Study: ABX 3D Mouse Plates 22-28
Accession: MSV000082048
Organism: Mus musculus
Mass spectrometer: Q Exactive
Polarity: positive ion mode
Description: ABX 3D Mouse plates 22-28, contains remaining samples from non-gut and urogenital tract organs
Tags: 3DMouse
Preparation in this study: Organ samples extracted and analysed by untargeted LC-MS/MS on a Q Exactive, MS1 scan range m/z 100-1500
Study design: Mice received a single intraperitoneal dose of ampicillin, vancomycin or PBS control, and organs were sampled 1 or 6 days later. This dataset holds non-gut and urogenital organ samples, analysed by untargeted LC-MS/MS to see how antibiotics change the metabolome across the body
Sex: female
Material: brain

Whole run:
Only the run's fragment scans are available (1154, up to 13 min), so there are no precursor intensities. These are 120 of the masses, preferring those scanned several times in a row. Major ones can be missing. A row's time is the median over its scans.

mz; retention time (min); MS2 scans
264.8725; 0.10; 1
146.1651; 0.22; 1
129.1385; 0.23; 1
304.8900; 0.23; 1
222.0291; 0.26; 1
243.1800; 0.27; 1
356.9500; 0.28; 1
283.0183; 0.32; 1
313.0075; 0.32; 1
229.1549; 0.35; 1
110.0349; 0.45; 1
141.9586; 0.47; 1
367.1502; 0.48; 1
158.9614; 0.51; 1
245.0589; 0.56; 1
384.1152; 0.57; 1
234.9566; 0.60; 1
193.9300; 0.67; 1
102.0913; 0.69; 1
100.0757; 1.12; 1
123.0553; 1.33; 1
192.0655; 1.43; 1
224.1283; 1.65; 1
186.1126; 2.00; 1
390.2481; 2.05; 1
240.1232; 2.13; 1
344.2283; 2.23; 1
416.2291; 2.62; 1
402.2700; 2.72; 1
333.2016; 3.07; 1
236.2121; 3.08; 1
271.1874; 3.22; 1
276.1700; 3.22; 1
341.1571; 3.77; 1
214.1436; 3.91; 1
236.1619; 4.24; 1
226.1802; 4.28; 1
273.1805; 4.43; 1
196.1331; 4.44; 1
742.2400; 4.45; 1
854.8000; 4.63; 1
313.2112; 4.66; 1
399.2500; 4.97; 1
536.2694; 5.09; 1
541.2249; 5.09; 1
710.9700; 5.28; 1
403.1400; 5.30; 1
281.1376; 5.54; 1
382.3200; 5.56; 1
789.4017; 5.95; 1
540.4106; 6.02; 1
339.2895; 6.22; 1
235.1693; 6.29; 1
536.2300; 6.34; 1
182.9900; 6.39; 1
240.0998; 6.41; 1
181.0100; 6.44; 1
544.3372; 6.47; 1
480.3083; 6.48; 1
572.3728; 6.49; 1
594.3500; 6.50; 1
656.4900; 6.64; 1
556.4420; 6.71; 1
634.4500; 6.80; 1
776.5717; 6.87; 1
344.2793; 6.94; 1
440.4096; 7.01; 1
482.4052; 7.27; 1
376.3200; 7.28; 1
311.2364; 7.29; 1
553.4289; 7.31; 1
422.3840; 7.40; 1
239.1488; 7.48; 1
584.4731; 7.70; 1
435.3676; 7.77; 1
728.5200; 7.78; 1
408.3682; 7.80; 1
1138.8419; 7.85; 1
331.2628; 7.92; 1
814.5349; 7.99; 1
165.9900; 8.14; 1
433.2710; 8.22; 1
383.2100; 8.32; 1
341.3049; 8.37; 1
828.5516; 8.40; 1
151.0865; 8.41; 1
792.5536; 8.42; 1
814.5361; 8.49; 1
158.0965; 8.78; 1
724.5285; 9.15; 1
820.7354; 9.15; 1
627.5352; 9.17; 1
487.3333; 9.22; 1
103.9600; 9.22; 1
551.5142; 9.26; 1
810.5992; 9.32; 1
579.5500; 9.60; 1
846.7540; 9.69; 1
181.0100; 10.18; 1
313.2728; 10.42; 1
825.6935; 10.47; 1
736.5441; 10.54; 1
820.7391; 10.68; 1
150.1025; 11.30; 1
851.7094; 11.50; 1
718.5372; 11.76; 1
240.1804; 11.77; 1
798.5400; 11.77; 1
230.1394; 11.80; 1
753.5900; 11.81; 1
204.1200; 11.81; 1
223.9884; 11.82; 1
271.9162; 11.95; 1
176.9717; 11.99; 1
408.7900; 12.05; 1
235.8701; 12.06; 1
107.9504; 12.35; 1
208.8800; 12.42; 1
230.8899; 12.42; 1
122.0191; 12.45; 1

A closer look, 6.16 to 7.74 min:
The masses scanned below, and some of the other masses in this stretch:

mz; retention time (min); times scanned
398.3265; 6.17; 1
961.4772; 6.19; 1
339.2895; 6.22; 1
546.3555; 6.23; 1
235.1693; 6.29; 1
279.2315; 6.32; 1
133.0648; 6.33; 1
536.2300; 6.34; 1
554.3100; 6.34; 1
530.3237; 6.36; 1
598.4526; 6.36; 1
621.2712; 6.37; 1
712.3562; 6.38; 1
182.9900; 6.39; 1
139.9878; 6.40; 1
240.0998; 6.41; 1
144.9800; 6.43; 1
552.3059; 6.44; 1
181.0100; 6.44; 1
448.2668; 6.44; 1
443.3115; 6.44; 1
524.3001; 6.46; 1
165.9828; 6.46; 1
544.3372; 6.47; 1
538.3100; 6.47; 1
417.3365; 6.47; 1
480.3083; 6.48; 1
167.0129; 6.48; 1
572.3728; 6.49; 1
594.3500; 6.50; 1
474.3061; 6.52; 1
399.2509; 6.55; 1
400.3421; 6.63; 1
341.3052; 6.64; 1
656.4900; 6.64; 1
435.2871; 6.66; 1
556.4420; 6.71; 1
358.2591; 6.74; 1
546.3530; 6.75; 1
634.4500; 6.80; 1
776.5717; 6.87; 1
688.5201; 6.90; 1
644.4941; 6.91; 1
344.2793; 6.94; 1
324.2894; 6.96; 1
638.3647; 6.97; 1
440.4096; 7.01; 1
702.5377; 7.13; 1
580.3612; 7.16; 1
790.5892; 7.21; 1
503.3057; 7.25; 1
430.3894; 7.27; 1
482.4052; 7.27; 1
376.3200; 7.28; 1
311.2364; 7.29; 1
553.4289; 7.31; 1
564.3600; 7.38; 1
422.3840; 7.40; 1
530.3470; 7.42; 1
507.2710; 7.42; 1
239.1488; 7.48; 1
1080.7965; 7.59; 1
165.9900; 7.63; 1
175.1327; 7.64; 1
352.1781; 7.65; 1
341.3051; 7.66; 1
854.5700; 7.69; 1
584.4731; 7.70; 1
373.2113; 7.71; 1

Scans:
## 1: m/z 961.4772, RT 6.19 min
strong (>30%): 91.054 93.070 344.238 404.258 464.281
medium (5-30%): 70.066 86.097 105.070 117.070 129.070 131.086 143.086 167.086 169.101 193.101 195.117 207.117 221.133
Small ions: 169.101 C13H13+, 143.086 C11H11+, 131.086 C10H11+, 129.070 C10H9+, 117.070 C9H9+, 105.070 C8H9+, 93.070 C7H9+, 91.054 C7H7+, 86.097 C5H12N+, 70.066 C4H8N+.

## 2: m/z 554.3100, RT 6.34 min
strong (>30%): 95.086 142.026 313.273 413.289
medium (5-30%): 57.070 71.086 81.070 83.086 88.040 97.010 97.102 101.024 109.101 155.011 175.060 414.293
Probably PE 20:1;O2, C25H48NO10P, as [M+H]+. (p = 0.81).
Fragment ions: m/z 413.289 C23H41O6+; m/z 313.273 C19H37O3+; m/z 175.060 C7H11O5+; m/z 155.011 C3H8O5P+; m/z 142.026 C2H9NO4P+; m/z 109.101 C8H13+; m/z 101.024 C4H5O3+; m/z 97.102 C7H13+; m/z 95.086 C7H11+; m/z 88.040 C3H6NO2+; m/z 83.086 C6H11+; m/z 81.070 C6H9+; m/z 71.086 C5H11+; m/z 57.070 C4H9+

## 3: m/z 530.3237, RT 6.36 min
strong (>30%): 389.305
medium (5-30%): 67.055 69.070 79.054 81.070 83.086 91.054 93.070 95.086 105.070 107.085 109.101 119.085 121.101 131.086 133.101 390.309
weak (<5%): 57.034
LPE 22:4, C27H48NO7P, [M+H]+; lysophosphatidylethanolamine by its class-specific fragments. The chain is known only by its carbons and double bonds.
Fragment ions: m/z 389.305 C25H41O3+; m/z 133.101 C10H13+; m/z 131.086 C10H11+; m/z 121.101 C9H13+; m/z 119.085 C9H11+; m/z 109.101 C8H13+; m/z 107.085 C8H11+; m/z 105.070 C8H9+; m/z 95.086 C7H11+; m/z 93.070 C7H9+; m/z 91.054 C7H7+; m/z 83.086 C6H11+; m/z 81.070 C6H9+; m/z 79.054 C6H7+; m/z 69.070 C5H9+; m/z 67.055 C5H7+; m/z 57.034 C3H5O+

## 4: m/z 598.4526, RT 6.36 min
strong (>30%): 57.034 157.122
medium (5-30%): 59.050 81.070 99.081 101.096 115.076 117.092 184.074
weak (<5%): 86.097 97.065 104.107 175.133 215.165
Ion C30H64NO10+, likely [M+NH4]+ of C30H60O10; structure open. (p = 0.95). Class: Organooxygen compounds.
Fragment ions: m/z 215.165 C12H23O3+; m/z 157.122 C9H17O2+; m/z 117.092 C6H13O2+; m/z 115.076 C6H11O2+; m/z 101.096 C6H13O+; m/z 99.081 C6H11O+; m/z 81.070 C6H9+; m/z 59.050 C3H7O+; m/z 57.034 C3H5O+
Possible structures for C30H60O10 [M+NH4]+ (probability): 0.18 C=CCOCC(C)OCC(C)OCC(C)OCC(C)OCC(C)OCC(C)OCC(C)OCC(C)OCC(C)O (in silico); 0.05 C=CCOC(C)COC(C)COC(C)COC(C)COC(C)COC(C)COC(C)COC(C)COC(C)CO (in silico); 0.77 none of these

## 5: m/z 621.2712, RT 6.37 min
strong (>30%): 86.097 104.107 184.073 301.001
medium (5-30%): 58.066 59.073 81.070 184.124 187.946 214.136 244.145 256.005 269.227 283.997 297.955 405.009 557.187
Small ions: 104.107 C5H14NO+, 86.097 C5H12N+, 81.070 C6H9+, 58.066 C3H8N+.

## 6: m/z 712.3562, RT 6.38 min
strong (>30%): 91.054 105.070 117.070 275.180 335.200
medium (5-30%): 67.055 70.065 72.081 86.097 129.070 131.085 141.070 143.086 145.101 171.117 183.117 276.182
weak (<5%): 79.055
Ranked ion formulas (unconfirmed): C35H54NO14+, score 0.10. Small ions: 171.117 C13H15+, 145.101 C11H13+, 143.086 C11H11+, 141.070 C11H9+, 131.085 C10H11+, 129.070 C10H9+, 117.070 C9H9+, 105.070 C8H9+, 91.054 C7H7+, 86.097 C5H12N+, 72.081 C4H10N+, 70.065 C4H8N+, 67.055 C5H7+.

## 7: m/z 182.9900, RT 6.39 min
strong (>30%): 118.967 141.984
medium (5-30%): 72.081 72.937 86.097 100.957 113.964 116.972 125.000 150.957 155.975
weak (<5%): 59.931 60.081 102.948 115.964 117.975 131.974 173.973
Reads as inorganic or metal-containing ion. (p = 0.80)

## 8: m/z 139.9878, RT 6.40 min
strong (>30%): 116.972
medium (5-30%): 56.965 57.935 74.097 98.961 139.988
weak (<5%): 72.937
Reads as inorganic or metal-containing ion. A better scan would help confirm this. (p = 0.78)

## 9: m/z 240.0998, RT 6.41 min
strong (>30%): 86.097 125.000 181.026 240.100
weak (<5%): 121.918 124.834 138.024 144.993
[M]+ of C8H19NO5P; a weak lead is C[N+](C)(C)CCOP(=O)(O)OCCC=O or something close to it. (p = 0.50).
Fragment ions: m/z 240.100 C8H19NO5P+ precursor; m/z 181.026 C5H10O5P+ (loss of C3H9N); m/z 125.000 C2H6O4P+; m/z 86.097 C5H12N+

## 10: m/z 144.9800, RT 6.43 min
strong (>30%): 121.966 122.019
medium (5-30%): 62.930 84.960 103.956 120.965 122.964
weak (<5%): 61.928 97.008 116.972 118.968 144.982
Reads as inorganic or metal-containing ion. (p = 0.80)

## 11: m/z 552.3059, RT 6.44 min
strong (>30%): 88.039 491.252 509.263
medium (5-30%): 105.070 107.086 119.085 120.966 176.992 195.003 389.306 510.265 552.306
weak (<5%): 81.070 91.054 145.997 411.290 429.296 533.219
Elutes with scan 3, and the two masses fit one molecule, C27H48NO7P, as [M+H]+ there and [M+Na]+ here. Tentatively the lipid LPE 22:4 (C27H48NO7P, [M+Na]+). (p = 0.55).
Fragment ions: m/z 552.306 C27H48NNaO7P+ precursor; m/z 509.263 C25H43NaO7P+ (loss of C2H5N); m/z 491.252 C25H41NaO6P+ (loss of C2H7NO); m/z 389.306 C25H41O3+; m/z 195.003 C3H9NaO6P+; m/z 176.992 C3H7NaO5P+; m/z 145.997 C2H6NNaO3P+; m/z 119.085 C9H11+; m/z 107.086 C8H11+; m/z 105.070 C8H9+; m/z 91.054 C7H7+; m/z 88.039 C3H6NO2+; m/z 81.070 C6H9+

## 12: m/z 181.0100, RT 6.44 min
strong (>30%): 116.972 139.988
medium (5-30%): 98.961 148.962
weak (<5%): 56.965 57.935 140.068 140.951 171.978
Reads as inorganic or metal-containing ion. (p = 0.80)

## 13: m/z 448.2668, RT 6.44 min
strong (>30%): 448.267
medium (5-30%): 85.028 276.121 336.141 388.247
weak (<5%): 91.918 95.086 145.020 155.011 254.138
Ion formula probably C23H39NNaO6+. A better scan would help confirm this. (p = 0.79).
Fragment ions: m/z 448.267 C23H39NNaO6+ precursor; m/z 388.247 C21H35NNaO4+ (loss of C2H4O2); m/z 336.141 C15H23NNaO6+; m/z 276.121 C13H19NNaO4+; m/z 254.138 C13H20NO4+; m/z 95.086 C7H11+; m/z 85.028 C4H5O2+

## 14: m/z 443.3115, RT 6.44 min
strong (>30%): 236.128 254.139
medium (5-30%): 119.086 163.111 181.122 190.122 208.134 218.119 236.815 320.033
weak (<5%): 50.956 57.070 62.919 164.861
Ion formula probably C23H43N2O6+. Another ion of the same compound would help confirm this. (p = 0.74).
Fragment ions: m/z 254.139 C13H20NO4+; m/z 236.128 C13H18NO3+; m/z 218.119 C13H16NO2+; m/z 208.134 C12H18NO2+; m/z 190.122 C12H16NO+; m/z 181.122 C11H17O2+; m/z 163.111 C11H15O+; m/z 119.086 C9H11+; m/z 57.070 C4H9+

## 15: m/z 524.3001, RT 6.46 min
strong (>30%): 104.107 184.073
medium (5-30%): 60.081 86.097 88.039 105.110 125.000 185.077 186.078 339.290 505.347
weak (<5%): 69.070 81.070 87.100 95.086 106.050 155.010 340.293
Probably LPS 18:1, C24H46NO9P, as [M+H]+. (p = 0.87).
Fragment ions: m/z 339.290 C21H39O3+; m/z 184.073 C5H15NO4P+; m/z 155.010 C3H8O5P+; m/z 125.000 C2H6O4P+; m/z 104.107 C5H14NO+; m/z 88.039 C3H6NO2+; m/z 86.097 C5H12N+; m/z 60.081 C3H10N+

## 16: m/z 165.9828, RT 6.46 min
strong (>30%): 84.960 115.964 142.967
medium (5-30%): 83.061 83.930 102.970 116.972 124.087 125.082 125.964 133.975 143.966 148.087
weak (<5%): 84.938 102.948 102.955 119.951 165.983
Reads as inorganic or metal-containing ion. (p = 0.80)

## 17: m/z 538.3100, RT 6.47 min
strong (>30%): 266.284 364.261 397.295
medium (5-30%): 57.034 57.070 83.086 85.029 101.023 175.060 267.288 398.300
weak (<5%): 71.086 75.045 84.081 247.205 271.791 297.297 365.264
Small ions: 101.023 C4H5O3+, 85.029 C4H5O2+, 83.086 C6H11+, 57.070 C4H9+, 57.034 C3H5O+.

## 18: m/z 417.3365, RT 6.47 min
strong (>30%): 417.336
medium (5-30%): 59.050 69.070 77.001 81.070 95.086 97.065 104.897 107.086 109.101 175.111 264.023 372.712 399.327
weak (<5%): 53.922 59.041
Composition C27H45O3+; not identified further. (p = 0.99).
Fragment ions: m/z 417.336 C27H45O3+ precursor; m/z 399.327 C27H43O2+ (loss of H2O); m/z 175.111 C12H15O+; m/z 109.101 C8H13+; m/z 107.086 C8H11+; m/z 97.065 C6H9O+; m/z 95.086 C7H11+; m/z 81.070 C6H9+; m/z 69.070 C5H9+; m/z 59.050 C3H7O+

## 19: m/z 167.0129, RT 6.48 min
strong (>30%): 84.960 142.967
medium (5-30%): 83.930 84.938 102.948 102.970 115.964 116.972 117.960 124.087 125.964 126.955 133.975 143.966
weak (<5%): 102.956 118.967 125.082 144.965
Reads as inorganic or metal-containing ion. (p = 0.80)

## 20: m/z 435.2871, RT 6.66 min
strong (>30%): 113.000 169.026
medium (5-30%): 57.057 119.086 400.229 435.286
Ion formula probably C22H44O6P+. Another ion of the same compound would help confirm this. (p = 0.53).
Fragment ions: m/z 435.286 C22H44O6P+ precursor; m/z 169.026 C4H10O5P+; m/z 119.086 C9H11+; m/z 113.000 CH6O4P+

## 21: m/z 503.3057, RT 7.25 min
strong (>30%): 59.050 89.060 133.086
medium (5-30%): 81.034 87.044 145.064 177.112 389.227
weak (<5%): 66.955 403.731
Likely undecaethylene glycol, OCCOCCOCCOCCOCCOCCOCCOCCOCCOCCOCCO (C22H46O12, [M+H]+). (p = 0.83).
Fragment ions: m/z 177.112 C8H17O4+ (piece *CCOCCOCCOCCO); m/z 133.086 C6H13O3+ (piece *CCOCCOCCO); m/z 89.060 C4H9O2+ (piece *CCOCCO); m/z 87.044 C4H7O2+; m/z 81.034 C5H5O+; m/z 59.050 C3H7O+
Possible structures for C22H46O12 [M+H]+ (probability): 0.83 undecaethylene glycol, OCCOCCOCCOCCOCCOCCOCCOCCOCCOCCOCCO; 0.17 none of these

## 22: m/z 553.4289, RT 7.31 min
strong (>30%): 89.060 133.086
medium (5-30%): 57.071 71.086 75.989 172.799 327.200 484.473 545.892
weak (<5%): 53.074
Ion C29H61O9+, likely [M+H]+ of C29H60O9; structure open. (p = 0.79).
Fragment ions: m/z 133.086 C6H13O3+; m/z 89.060 C4H9O2+; m/z 71.086 C5H11+; m/z 57.071 C4H9+
Possible structures for C29H60O9 [M+H]+ (probability): 0.14 CCCCCCCCCCCC(C)OCCOCCOCCOCCOCCOCCOCCOCCO; 0.11 CCCCCCCCCCCCCOCCOCCOCCOCCOCCOCCOCCOCCO; 0.75 none of these

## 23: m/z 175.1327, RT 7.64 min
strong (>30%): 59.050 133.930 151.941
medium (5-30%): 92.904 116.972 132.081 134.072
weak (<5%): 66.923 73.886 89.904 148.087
Ion C9H19O3+, likely [M+H]+ of C9H18O3; structure open. Much of the strong signal is not assigned to this ion.

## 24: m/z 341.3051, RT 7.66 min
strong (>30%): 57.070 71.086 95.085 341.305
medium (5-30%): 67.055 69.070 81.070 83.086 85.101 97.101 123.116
Composition C21H41O3+; not identified further. (p = 1.00).
Fragment ions: m/z 341.305 C21H41O3+ precursor; m/z 123.116 C9H15+; m/z 97.101 C7H13+; m/z 95.085 C7H11+; m/z 85.101 C6H13+; m/z 83.086 C6H11+; m/z 81.070 C6H9+; m/z 71.086 C5H11+; m/z 69.070 C5H9+; m/z 67.055 C5H7+; m/z 57.070 C4H9+

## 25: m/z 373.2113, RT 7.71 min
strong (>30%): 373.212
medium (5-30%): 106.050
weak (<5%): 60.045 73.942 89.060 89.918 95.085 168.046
Ranked ion formulas (unconfirmed): C21H29N2O4+, score 0.27. Small ions: 106.050 C3H8NO3+, 95.085 C7H11+, 89.060 C4H9O2+, 60.045 C2H6NO+.

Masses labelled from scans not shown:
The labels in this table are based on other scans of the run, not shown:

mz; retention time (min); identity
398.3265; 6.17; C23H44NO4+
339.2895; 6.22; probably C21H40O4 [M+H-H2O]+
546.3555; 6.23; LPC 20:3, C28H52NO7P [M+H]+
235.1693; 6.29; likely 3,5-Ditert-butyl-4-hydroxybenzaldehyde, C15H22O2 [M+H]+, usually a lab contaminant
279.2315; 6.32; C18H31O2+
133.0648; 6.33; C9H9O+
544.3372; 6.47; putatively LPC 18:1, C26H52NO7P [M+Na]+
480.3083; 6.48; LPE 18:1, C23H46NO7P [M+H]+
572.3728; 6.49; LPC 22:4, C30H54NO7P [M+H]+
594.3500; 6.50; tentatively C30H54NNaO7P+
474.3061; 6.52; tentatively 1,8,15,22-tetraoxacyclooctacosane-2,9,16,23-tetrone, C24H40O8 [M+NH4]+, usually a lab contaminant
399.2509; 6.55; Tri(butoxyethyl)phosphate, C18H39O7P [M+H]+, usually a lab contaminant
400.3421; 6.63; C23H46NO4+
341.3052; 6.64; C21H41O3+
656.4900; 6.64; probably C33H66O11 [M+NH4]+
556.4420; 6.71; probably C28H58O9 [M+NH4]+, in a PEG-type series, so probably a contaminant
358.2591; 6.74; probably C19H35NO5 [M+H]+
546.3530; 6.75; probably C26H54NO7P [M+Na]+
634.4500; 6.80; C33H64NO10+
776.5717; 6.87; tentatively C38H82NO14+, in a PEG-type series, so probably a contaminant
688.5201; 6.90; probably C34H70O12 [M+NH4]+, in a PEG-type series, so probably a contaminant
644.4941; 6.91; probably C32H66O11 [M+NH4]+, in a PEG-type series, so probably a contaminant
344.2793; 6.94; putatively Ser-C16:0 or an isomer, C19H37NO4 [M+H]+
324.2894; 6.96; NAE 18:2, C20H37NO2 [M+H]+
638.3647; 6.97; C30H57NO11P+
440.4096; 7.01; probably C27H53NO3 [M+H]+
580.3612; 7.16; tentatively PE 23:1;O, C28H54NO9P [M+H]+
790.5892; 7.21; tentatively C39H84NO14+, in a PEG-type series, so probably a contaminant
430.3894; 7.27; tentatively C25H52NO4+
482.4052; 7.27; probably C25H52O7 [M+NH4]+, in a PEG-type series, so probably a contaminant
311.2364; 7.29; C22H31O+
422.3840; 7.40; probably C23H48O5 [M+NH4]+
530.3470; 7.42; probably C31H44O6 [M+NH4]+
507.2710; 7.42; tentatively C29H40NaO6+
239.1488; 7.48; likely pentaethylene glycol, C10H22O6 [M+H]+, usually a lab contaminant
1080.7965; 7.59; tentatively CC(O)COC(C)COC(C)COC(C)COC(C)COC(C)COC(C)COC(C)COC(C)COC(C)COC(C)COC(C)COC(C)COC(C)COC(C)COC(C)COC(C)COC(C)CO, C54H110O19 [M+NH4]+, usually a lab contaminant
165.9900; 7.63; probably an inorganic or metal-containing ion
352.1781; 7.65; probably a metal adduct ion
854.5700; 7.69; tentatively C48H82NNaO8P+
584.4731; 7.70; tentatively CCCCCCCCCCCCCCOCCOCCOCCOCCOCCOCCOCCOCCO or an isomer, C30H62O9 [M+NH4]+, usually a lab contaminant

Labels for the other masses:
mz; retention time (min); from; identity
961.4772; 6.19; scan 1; unknown
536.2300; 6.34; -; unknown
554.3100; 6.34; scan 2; likely PE 20:1;O2, C25H48NO10P [M+H]+
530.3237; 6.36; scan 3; LPE 22:4, C27H48NO7P [M+H]+
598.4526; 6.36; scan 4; probably C30H60O10 [M+NH4]+
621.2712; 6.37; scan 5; unknown
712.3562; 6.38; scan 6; unknown
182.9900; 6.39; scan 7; probably an inorganic or metal-containing ion
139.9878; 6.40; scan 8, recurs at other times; probably an inorganic or metal-containing ion (perhaps background, or a peak's tail)
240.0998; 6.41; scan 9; tentatively C[N+](C)(C)CCOP(=O)(O)OCCC=O or an isomer, C8H19NO5P [M]+
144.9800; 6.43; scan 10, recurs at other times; probably an inorganic or metal-containing ion (perhaps background, or a peak's tail)
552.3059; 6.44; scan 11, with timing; probably [M+Na]+ of the molecule that gives 530.3237 (LPE 22:4)
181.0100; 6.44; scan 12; probably an inorganic or metal-containing ion
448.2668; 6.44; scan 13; tentatively C23H39NNaO6+
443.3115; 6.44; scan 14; tentatively C23H43N2O6+
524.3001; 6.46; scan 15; likely LPS 18:1, C24H46NO9P [M+H]+
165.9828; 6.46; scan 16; probably an inorganic or metal-containing ion
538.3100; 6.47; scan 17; unknown
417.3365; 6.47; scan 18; C27H45O3+
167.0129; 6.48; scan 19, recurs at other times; probably an inorganic or metal-containing ion (perhaps background, or a peak's tail)
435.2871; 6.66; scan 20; tentatively C22H44O6P+
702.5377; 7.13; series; likely an ethoxylated polymer, one of a series 44.026 Da apart in neutral mass
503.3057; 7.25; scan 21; likely undecaethylene glycol, C22H46O12 [M+H]+, usually a lab contaminant
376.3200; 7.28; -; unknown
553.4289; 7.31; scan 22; probably C29H60O9 [M+H]+
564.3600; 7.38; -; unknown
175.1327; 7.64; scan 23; probably C9H18O3 [M+H]+ (the spectrum may be mixed)
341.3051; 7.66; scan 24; C21H41O3+
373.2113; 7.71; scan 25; unknown

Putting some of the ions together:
- At 6.36 min, 2 masses probably come from one molecule, LPE 22:4 (C27H48NO7P): 530.3237 [M+H]+ and 552.3059 [M+Na]+.